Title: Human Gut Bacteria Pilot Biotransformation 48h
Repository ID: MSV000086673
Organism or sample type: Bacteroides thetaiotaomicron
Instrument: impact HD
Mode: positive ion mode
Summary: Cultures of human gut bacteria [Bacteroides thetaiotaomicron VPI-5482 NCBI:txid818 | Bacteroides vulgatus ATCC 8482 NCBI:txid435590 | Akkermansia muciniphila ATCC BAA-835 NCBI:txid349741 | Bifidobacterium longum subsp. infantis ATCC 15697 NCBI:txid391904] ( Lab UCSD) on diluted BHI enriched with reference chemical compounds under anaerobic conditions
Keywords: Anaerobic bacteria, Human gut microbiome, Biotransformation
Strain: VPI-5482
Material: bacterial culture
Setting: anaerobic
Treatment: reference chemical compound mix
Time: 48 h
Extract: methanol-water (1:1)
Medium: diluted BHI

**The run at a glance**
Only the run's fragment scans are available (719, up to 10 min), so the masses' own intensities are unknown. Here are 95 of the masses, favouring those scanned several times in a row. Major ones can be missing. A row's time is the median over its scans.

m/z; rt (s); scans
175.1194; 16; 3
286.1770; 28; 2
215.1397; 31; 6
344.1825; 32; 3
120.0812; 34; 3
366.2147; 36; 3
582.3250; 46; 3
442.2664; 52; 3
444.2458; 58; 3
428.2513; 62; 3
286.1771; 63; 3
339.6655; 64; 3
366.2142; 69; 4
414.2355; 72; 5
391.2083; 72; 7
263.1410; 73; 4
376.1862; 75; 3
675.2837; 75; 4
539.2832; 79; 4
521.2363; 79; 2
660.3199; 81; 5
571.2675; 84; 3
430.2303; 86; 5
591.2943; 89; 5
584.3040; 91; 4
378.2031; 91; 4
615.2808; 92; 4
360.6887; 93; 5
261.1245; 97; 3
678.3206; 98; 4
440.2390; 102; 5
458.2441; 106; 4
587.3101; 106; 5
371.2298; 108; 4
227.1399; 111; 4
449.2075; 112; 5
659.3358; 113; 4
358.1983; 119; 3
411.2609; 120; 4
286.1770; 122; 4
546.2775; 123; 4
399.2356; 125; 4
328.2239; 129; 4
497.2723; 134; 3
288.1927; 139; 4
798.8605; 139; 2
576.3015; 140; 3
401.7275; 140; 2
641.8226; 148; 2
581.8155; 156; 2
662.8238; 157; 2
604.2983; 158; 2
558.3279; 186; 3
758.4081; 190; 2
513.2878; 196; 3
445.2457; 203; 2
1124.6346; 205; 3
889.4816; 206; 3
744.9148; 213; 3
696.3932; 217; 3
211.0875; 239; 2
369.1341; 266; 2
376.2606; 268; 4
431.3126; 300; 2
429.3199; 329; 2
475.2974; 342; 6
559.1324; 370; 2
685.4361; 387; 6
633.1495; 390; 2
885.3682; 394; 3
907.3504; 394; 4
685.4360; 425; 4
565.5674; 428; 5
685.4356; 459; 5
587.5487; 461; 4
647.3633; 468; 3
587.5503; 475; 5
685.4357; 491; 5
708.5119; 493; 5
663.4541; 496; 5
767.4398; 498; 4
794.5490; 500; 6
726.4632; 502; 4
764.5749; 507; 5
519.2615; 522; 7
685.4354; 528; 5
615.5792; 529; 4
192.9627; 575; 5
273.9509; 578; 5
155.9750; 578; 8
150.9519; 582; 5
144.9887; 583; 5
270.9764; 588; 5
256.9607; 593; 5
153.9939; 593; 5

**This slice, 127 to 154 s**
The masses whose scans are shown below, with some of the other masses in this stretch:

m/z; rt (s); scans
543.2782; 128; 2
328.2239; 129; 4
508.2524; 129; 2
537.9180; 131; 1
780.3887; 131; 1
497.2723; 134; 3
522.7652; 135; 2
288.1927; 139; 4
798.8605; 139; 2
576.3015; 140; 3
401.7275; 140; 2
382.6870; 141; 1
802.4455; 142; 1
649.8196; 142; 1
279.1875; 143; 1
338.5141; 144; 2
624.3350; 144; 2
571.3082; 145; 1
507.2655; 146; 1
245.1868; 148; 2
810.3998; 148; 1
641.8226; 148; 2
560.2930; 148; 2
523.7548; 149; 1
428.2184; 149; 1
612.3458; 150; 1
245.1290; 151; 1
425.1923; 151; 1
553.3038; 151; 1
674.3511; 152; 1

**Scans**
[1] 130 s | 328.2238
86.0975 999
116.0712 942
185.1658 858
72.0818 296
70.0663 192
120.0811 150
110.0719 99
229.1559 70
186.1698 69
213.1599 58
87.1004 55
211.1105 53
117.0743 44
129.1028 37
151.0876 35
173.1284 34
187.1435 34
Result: Ion C16H30N3O4+, likely [M+H]+ of C16H29N3O4; structure open.
Possible structures for C16H29N3O4 [M+H]+ (probability): Ile-Val-Pro, CCC(C)C(N)C(=O)NC(C(=O)N1CCCC1C(=O)O)C(C)C 0.10; Val-Ile-Pro, CCC(C)C(NC(=O)C(N)C(C)C)C(=O)N1CCCC1C(=O)O 0.08; Leu-Val-Pro, CC(C)CC(N)C(=O)NC(C(=O)N1CCCC1C(=O)O)C(C)C 0.06; Val-Leu-Pro, CC(C)CC(NC(=O)C(N)C(C)C)C(=O)N1CCCC1C(=O)O 0.04; other 0.72
Peak formulas, by exact mass: m/z 70.0663 C4H8N+; m/z 72.0818 C4H10N+; m/z 86.0975 C5H12N+; m/z 110.0719 C5H8N3+; m/z 116.0712 C5H10NO2+; m/z 120.0811 C8H10N+; m/z 185.1658 C10H21N2O+ (C6H9NO3 lost); m/z 229.1559 C11H21N2O3+ (C5H9NO lost)

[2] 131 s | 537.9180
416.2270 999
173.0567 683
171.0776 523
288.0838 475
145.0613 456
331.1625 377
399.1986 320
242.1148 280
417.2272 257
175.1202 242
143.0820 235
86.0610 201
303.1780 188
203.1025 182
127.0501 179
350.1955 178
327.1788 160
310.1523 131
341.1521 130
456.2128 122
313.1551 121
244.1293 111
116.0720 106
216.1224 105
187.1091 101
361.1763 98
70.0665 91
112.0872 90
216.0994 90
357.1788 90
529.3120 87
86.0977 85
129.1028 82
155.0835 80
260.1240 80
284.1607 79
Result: By mass alone: 173.0567 C6H9N2O4+, 171.0776 C7H11N2O3+, 145.0613 C5H9N2O3+, 143.0820 C6H11N2O2+, 129.1028 C6H13N2O+, 112.0872 C5H10N3+, 86.0610 C4H8NO+.

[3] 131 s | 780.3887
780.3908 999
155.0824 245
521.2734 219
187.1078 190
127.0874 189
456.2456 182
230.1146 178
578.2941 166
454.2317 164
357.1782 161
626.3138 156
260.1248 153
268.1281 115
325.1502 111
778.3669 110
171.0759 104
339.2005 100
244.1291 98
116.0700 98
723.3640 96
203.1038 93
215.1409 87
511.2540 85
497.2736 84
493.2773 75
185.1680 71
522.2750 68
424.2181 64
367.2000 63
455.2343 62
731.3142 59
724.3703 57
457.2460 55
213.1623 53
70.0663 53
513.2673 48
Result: Ion C34H54N9O12+, likely [M+H]+ of C34H53N9O12; structure open.
Possible structures for C34H53N9O12 [M+H]+ (probability): CC(C)C(NC(=O)C1CCCN1C(=O)CNC(=O)C1CC(O)CN1C(=O)C1CCCN1C(=O)CN)C(=O)NCC(=O)N1CCCC1C(=O)NC(CO)C(=O)O (in silico) 0.19; other 0.81
Peak formulas, by exact mass: m/z 70.0663 C4H8N+; m/z 127.0874 C6H11N2O+; m/z 155.0824 C7H11N2O2+; m/z 171.0759 C5H9N5O2+•; m/z 203.1038 C8H15N2O4+; m/z 215.1409 C10H19N2O3+; m/z 230.1146 C9H16N3O4+; m/z 244.1291 C8H16N6O3+•; m/z 260.1248 C10H18N3O5+; m/z 325.1502 C13H25O9+; m/z 339.2005 C11H27N6O6+; m/z 424.2181 C14H30N7O8+; m/z 456.2456 C19H38NO11+; m/z 626.3138 C22H44N9O12+ (C12H10 lost); m/z 724.3703 C33H52N6O12+•; m/z 780.3908 C34H54N9O12+ precursor

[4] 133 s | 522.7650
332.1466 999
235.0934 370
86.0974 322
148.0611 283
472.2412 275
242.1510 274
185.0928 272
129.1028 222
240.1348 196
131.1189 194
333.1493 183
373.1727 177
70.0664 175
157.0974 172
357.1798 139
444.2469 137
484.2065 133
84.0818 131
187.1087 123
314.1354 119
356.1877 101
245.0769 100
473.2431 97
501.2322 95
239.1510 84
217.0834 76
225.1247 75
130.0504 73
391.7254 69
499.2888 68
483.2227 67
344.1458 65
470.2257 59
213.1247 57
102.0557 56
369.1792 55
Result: By mass alone: 131.1189 C6H15N2O+, 130.0504 C5H8NO3+, 129.1028 C6H13N2O+, 102.0557 C4H8NO2+, 86.0974 C5H12N+, 84.0818 C5H10N+. Possible markers: 86.0974 (leucine or isoleucine immonium).

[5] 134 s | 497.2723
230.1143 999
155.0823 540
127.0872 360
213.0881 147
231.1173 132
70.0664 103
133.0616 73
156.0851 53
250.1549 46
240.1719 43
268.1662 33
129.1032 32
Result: [M+H]+ of C22H36N6O7; a weak lead is CCC(C)C(NC(=O)C1CCCN1C(=O)CN)C(=O)N1CCCC1C(=O)NC(CC(N)=O)C(=O)O or something close to it.
Peak formulas, by exact mass: m/z 70.0664 C4H8N+; m/z 127.0872 C6H11N2O+; m/z 133.0616 C4H9N2O3+; m/z 155.0823 C7H11N2O2+; m/z 213.0881 C9H13N2O4+; m/z 230.1143 C9H16N3O4+; m/z 240.1719 C12H22N3O2+

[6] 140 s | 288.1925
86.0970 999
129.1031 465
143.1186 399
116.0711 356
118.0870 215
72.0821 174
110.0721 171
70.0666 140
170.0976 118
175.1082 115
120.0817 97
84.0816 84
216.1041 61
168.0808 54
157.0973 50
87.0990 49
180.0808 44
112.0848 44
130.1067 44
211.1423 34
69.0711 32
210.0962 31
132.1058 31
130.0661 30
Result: Ion C13H26N3O4+, likely [M+H]+ of C13H25N3O4; structure open. A better scan would help confirm this.
Possible structures for C13H25N3O4 [M+H]+ (probability): Ile-Gly-Val, CCC(C)C(N)C(=O)NCC(=O)NC(C(=O)O)C(C)C 0.13; other 0.87
Peak formulas, by exact mass: m/z 72.0821 C4H10N+; m/z 84.0816 C5H10N+; m/z 86.0970 C5H12N+; m/z 110.0721 C5H8N3+ (C8H18O4 lost); m/z 116.0711 C5H10NO2+ (C8H16N2O2 lost); m/z 118.0870 C5H12NO2+ (C8H14N2O2 lost); m/z 120.0817 C8H10N+; m/z 129.1031 C6H13N2O+ (C7H13NO3 lost); m/z 143.1186 C7H15N2O+ (C6H11NO3 lost); m/z 157.0973 C7H13N2O2+ (C6H13NO2 lost); m/z 170.0976 C12H12N+; m/z 175.1082 C7H15N2O3+ (C6H11NO lost)

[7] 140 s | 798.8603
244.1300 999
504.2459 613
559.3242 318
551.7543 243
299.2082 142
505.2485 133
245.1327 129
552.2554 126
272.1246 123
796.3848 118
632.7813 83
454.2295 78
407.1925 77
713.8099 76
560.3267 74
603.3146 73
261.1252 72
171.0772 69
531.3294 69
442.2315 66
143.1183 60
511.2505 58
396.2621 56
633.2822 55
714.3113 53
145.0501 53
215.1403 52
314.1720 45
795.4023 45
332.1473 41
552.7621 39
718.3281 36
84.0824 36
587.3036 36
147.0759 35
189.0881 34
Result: By mass alone: 171.0772 C7H11N2O3+, 143.1183 C7H15N2O+.

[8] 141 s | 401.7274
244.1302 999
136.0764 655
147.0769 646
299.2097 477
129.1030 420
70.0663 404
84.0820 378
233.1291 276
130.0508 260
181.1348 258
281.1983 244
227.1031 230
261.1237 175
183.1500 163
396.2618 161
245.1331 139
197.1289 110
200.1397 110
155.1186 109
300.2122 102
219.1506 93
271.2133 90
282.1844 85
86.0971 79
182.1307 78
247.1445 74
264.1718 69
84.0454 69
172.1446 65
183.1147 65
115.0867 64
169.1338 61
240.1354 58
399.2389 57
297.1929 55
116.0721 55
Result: By mass alone: 155.1186 C8H15N2O+, 147.0769 C5H11N2O3+, 136.0764 C8H10NO+, 130.0508 C5H8NO3+, 129.1030 C6H13N2O+, 115.0867 C5H11N2O+, 86.0971 C5H12N+, 84.0454 C4H6NO+. Possible markers: 136.0764 (tyrosine immonium).

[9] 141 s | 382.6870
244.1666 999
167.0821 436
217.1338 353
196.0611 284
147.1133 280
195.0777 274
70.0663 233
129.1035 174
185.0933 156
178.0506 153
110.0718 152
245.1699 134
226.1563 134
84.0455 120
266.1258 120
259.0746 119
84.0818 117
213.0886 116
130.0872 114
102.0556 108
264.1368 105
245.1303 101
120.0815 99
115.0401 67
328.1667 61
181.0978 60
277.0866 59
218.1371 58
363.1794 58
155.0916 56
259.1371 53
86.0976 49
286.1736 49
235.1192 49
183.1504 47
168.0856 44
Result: By mass alone: 167.0821 C8H11N2O2+, 147.1133 C6H15N2O2+, 130.0872 C6H12NO2+, 129.1035 C6H13N2O+, 120.0815 C8H10N+, 115.0401 C5H7O3+, 110.0718 C5H8N3+, 102.0556 C4H8NO2+, 84.0818 C5H10N+. Possible markers: 110.0718 (histidine immonium).

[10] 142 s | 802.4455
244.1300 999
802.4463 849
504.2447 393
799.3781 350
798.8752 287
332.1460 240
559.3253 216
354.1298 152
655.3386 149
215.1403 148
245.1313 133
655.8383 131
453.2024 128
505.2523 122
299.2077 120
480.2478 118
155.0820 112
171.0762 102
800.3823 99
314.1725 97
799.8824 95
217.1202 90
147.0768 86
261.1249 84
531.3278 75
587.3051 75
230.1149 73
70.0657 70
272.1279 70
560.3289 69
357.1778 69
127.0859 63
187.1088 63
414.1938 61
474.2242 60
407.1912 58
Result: Ion C38H60N9O10+, likely [M+H]+ of C38H59N9O10; structure open. A better scan would help confirm this.
Possible structures for C38H59N9O10 [M+H]+ (probability): CC(NC(=O)C(N)CCCCN)C(=O)NC(C(=O)N1CCCC1C(=O)NC(Cc1ccc(O)cc1)C(=O)N1CCCC1C(=O)NC(CCC(N)=O)C(=O)O)C(C)C 0.37; CC(N)C(=O)NC(CCCCN)C(=O)NC(C(=O)N1CCCC1C(=O)NC(Cc1ccc(O)cc1)C(=O)N1CCCC1C(=O)NC(CCC(N)=O)C(=O)O)C(C)C (in silico) 0.03; other 0.60
Peak formulas, by exact mass: m/z 70.0657 C4H8N+; m/z 147.0768 C5H11N2O3+; m/z 155.0820 C7H11N2O2+; m/z 171.0762 C5H9N5O2+•; m/z 187.1088 C8H15N2O3+; m/z 215.1403 C10H19N2O3+; m/z 230.1149 C9H16N3O4+; m/z 244.1300 C10H18N3O4+; m/z 261.1249 C14H17N2O3+; m/z 299.2077 C12H25N7O2+•; m/z 314.1725 C14H24N3O5+; m/z 407.1912 C14H27N6O8+; m/z 453.2024 C21H25N8O4+; m/z 474.2242 C20H28N9O5+; m/z 504.2447 C19H34N7O9+; m/z 505.2523 C21H37N4O10+; m/z 531.3278 C22H43N8O7+; m/z 802.4463 C38H60N9O10+ precursor

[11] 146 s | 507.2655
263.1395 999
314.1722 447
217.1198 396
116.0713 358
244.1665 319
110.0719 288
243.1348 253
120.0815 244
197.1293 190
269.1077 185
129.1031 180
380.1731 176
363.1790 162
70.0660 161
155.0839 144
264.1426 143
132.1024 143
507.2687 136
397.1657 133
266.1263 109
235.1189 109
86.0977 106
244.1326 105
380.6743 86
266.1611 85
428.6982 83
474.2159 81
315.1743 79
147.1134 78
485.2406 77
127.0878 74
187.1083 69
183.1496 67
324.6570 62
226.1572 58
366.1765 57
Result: By mass alone: 147.1134 C6H15N2O2+, 132.1024 C6H14NO2+, 129.1031 C6H13N2O+, 127.0878 C6H11N2O+, 120.0815 C8H10N+, 116.0713 C5H10NO2+, 110.0719 C5H8N3+, 70.0660 C4H8N+. Possible markers: 120.0815 (phenylalanine immonium), 110.0719 (histidine immonium), 70.0660 (proline immonium).

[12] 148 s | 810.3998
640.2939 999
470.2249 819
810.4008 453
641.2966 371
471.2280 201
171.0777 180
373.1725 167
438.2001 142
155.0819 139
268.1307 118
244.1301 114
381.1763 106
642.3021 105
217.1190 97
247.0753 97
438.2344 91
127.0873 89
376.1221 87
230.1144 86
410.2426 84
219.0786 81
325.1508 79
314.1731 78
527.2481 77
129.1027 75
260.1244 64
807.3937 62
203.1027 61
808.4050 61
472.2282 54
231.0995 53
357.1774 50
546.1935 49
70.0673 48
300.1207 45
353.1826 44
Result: By mass alone: 171.0777 C7H11N2O3+, 129.1027 C6H13N2O+, 127.0873 C6H11N2O+.

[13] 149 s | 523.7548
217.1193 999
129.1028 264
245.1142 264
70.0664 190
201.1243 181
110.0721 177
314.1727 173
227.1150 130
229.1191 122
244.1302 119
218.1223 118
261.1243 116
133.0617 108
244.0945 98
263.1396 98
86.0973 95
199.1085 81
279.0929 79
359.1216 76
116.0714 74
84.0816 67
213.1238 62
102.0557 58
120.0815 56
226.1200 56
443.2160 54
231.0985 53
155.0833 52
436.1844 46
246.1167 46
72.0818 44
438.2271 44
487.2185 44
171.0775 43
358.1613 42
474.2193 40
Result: By mass alone: 129.1028 C6H13N2O+, 120.0815 C8H10N+, 116.0714 C5H10NO2+, 110.0721 C5H8N3+, 102.0557 C4H8NO2+, 86.0973 C5H12N+, 84.0816 C5H10N+. Possible markers: 110.0721 (histidine immonium).

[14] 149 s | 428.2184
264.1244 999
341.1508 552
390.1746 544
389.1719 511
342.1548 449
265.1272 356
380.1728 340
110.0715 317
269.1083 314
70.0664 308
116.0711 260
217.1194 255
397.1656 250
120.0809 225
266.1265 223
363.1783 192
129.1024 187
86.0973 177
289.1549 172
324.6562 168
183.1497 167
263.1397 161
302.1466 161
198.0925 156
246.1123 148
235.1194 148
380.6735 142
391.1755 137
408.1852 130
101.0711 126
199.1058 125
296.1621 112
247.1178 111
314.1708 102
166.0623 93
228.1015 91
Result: By mass alone: 120.0809 C8H10N+, 116.0711 C5H10NO2+, 110.0715 C5H8N3+, 101.0711 C4H9N2O+, 86.0973 C5H12N+. Possible markers: 120.0809 (phenylalanine immonium), 110.0715 (histidine immonium), 86.0973 (leucine or isoleucine immonium).

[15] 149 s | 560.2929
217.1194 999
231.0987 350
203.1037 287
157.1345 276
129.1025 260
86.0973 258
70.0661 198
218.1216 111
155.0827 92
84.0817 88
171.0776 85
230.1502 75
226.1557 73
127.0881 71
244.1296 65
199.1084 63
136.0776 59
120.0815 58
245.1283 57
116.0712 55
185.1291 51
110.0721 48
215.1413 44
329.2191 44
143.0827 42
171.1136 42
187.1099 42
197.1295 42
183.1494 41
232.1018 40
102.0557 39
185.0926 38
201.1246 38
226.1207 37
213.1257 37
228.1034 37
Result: Best ion formula, uncertain: C24H42N5O10+.
Peak formulas, by exact mass: m/z 70.0661 C4H8N+; m/z 84.0817 C5H10N+; m/z 86.0973 C5H12N+; m/z 110.0721 C5H8N3+; m/z 116.0712 C5H10NO2+; m/z 120.0815 C8H10N+; m/z 127.0881 C6H11N2O+; m/z 129.1025 C6H13N2O+; m/z 143.0827 C6H11N2O2+; m/z 155.0827 C7H11N2O2+; m/z 157.1345 C8H17N2O+; m/z 171.0776 C7H11N2O3+; m/z 171.1136 C8H15N2O2+; m/z 183.1494 C10H19N2O+; m/z 185.1291 C9H17N2O2+; m/z 197.1295 C10H17N2O2+; m/z 199.1084 C9H15N2O3+; m/z 203.1037 C8H15N2O4+; m/z 217.1194 C9H17N2O4+; m/z 226.1557 C11H20N3O2+; m/z 230.1502 C10H20N3O3+; m/z 231.0987 C9H15N2O5+; m/z 244.1296 C10H18N3O4+; m/z 329.2191 C15H29N4O4+

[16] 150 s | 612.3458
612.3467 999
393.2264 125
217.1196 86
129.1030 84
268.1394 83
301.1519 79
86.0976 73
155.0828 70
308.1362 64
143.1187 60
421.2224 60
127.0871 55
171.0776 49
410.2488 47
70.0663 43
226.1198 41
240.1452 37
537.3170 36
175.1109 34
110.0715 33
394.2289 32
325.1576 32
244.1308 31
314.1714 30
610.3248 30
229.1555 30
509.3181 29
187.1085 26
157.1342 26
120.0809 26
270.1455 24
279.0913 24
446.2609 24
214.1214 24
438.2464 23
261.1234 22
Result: By mass alone: 171.0776 C7H11N2O3+, 157.1342 C8H17N2O+, 155.0828 C7H11N2O2+, 143.1187 C7H15N2O+, 129.1030 C6H13N2O+, 127.0871 C6H11N2O+, 120.0809 C8H10N+, 110.0715 C5H8N3+. Possible markers: 120.0809 (phenylalanine immonium), 110.0715 (histidine immonium).

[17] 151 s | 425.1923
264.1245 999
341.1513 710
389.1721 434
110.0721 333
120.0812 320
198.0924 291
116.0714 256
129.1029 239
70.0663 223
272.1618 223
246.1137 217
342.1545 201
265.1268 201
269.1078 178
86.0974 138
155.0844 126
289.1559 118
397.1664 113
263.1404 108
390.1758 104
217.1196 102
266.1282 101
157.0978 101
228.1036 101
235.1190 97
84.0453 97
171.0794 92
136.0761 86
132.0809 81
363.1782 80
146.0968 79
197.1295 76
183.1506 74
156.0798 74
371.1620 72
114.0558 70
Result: Best ion formula, uncertain: C20H29N2O8+.
Possible structures for C20H28N2O8 [M+H]+ (probability): O=C(CNC(Cc1ccccc1)C(=O)N1CCCC1C(=O)O)C(O)C(O)C(O)CO (in silico) 0.17; other 0.83
Peak formulas, by exact mass: m/z 70.0663 C4H8N+; m/z 84.0453 C4H6NO+; m/z 86.0974 C5H12N+; m/z 114.0558 C5H8NO2+; m/z 116.0714 C5H10NO2+; m/z 120.0812 C8H10N+; m/z 129.1029 C6H13N2O+; m/z 132.0809 C9H10N+; m/z 136.0761 C8H10NO+; m/z 146.0968 C10H12N+; m/z 157.0978 C7H13N2O2+; m/z 183.1506 C10H19N2O+; m/z 197.1295 C10H17N2O2+; m/z 198.0924 C13H12NO+; m/z 217.1196 C9H17N2O4+; m/z 228.1036 C14H14NO2+ (C6H15NO6 lost); m/z 235.1190 C10H19O6+ (C10H10N2O2 lost); m/z 246.1137 C14H16NO3+ (C6H13NO5 lost); m/z 263.1404 C14H19N2O3+ (C6H10O5 lost); m/z 264.1245 C14H18NO4+ (C6H11NO4 lost); m/z 289.1559 C16H21N2O3+ (C4H8O5 lost); m/z 341.1513 C19H21N2O4+; m/z 371.1620 C20H23N2O5+ (3 H2O lost); m/z 389.1721 C20H25N2O6+ (2 H2O lost)

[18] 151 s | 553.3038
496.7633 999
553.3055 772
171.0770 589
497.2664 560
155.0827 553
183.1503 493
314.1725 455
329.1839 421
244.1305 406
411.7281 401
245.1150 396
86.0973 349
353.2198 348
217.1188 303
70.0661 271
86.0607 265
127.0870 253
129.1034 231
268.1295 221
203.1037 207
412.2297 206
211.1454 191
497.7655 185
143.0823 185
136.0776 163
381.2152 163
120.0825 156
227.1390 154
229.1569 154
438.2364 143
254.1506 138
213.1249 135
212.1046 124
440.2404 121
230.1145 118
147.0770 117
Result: By mass alone: 171.0770 C7H11N2O3+, 155.0827 C7H11N2O2+, 147.0770 C5H11N2O3+, 143.0823 C6H11N2O2+, 129.1034 C6H13N2O+, 127.0870 C6H11N2O+, 86.0973 C5H12N+, 86.0607 C4H8NO+, 70.0661 C4H8N+. Possible markers: 86.0973 (leucine or isoleucine immonium), 70.0661 (proline immonium).

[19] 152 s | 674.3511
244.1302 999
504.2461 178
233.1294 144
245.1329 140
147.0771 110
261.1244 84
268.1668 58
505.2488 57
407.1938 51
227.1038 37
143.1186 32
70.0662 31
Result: [M+H]+ of C32H47N7O9; a weak lead is CC(N)C(=O)NC(C(=O)N1CCCC1C(=O)NC(Cc1ccc(O)cc1)C(=O)N1CCCC1C(=O)NC(CCC(N)=O)C(=O)O)C(C)C or something close to it.
Possible structures for C32H47N7O9 [M+H]+ (probability): CC(N)C(=O)NC(C(=O)N1CCCC1C(=O)NC(Cc1ccc(O)cc1)C(=O)N1CCCC1C(=O)NC(CCC(N)=O)C(=O)O)C(C)C 0.35; other 0.65
Peak formulas, by exact mass: m/z 147.0771 C5H11N2O3+; m/z 233.1294 C13H17N2O2+; m/z 244.1302 C10H18N3O4+; m/z 261.1244 C14H17N2O3+; m/z 268.1668 C13H22N3O3+; m/z 407.1938 C19H27N4O6+

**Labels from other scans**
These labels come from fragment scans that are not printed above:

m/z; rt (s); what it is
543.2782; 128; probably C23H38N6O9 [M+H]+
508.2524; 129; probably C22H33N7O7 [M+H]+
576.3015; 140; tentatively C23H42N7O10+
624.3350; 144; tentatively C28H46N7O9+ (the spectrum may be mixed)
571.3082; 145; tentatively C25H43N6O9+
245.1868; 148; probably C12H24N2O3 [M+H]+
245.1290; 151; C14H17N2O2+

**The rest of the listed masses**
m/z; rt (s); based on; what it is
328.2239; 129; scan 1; probably C16H29N3O4 [M+H]+
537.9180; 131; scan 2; unknown
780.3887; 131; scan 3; probably C34H53N9O12 [M+H]+
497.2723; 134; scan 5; tentatively CCC(C)C(NC(=O)C1CCCN1C(=O)CN)C(=O)N1CCCC1C(=O)NC(CC(N)=O)C(=O)O or an isomer, C22H36N6O7 [M+H]+
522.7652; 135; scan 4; unknown
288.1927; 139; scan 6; probably C13H25N3O4 [M+H]+
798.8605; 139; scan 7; unknown
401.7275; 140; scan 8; unknown
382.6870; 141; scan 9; unknown
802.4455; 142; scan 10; probably C38H59N9O10 [M+H]+
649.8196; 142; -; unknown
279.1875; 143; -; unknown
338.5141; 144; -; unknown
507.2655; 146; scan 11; unknown
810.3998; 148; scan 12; unknown
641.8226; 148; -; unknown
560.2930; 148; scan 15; tentatively C24H42N5O10+
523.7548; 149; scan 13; unknown
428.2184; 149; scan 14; unknown
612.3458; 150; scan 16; unknown
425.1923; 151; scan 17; tentatively C20H29N2O8+
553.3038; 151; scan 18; unknown
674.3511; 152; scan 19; tentatively CC(N)C(=O)NC(C(=O)N1CCCC1C(=O)NC(Cc1ccc(O)cc1)C(=O)N1CCCC1C(=O)NC(CCC(N)=O)C(=O)O)C(C)C or an isomer, C32H47N7O9 [M+H]+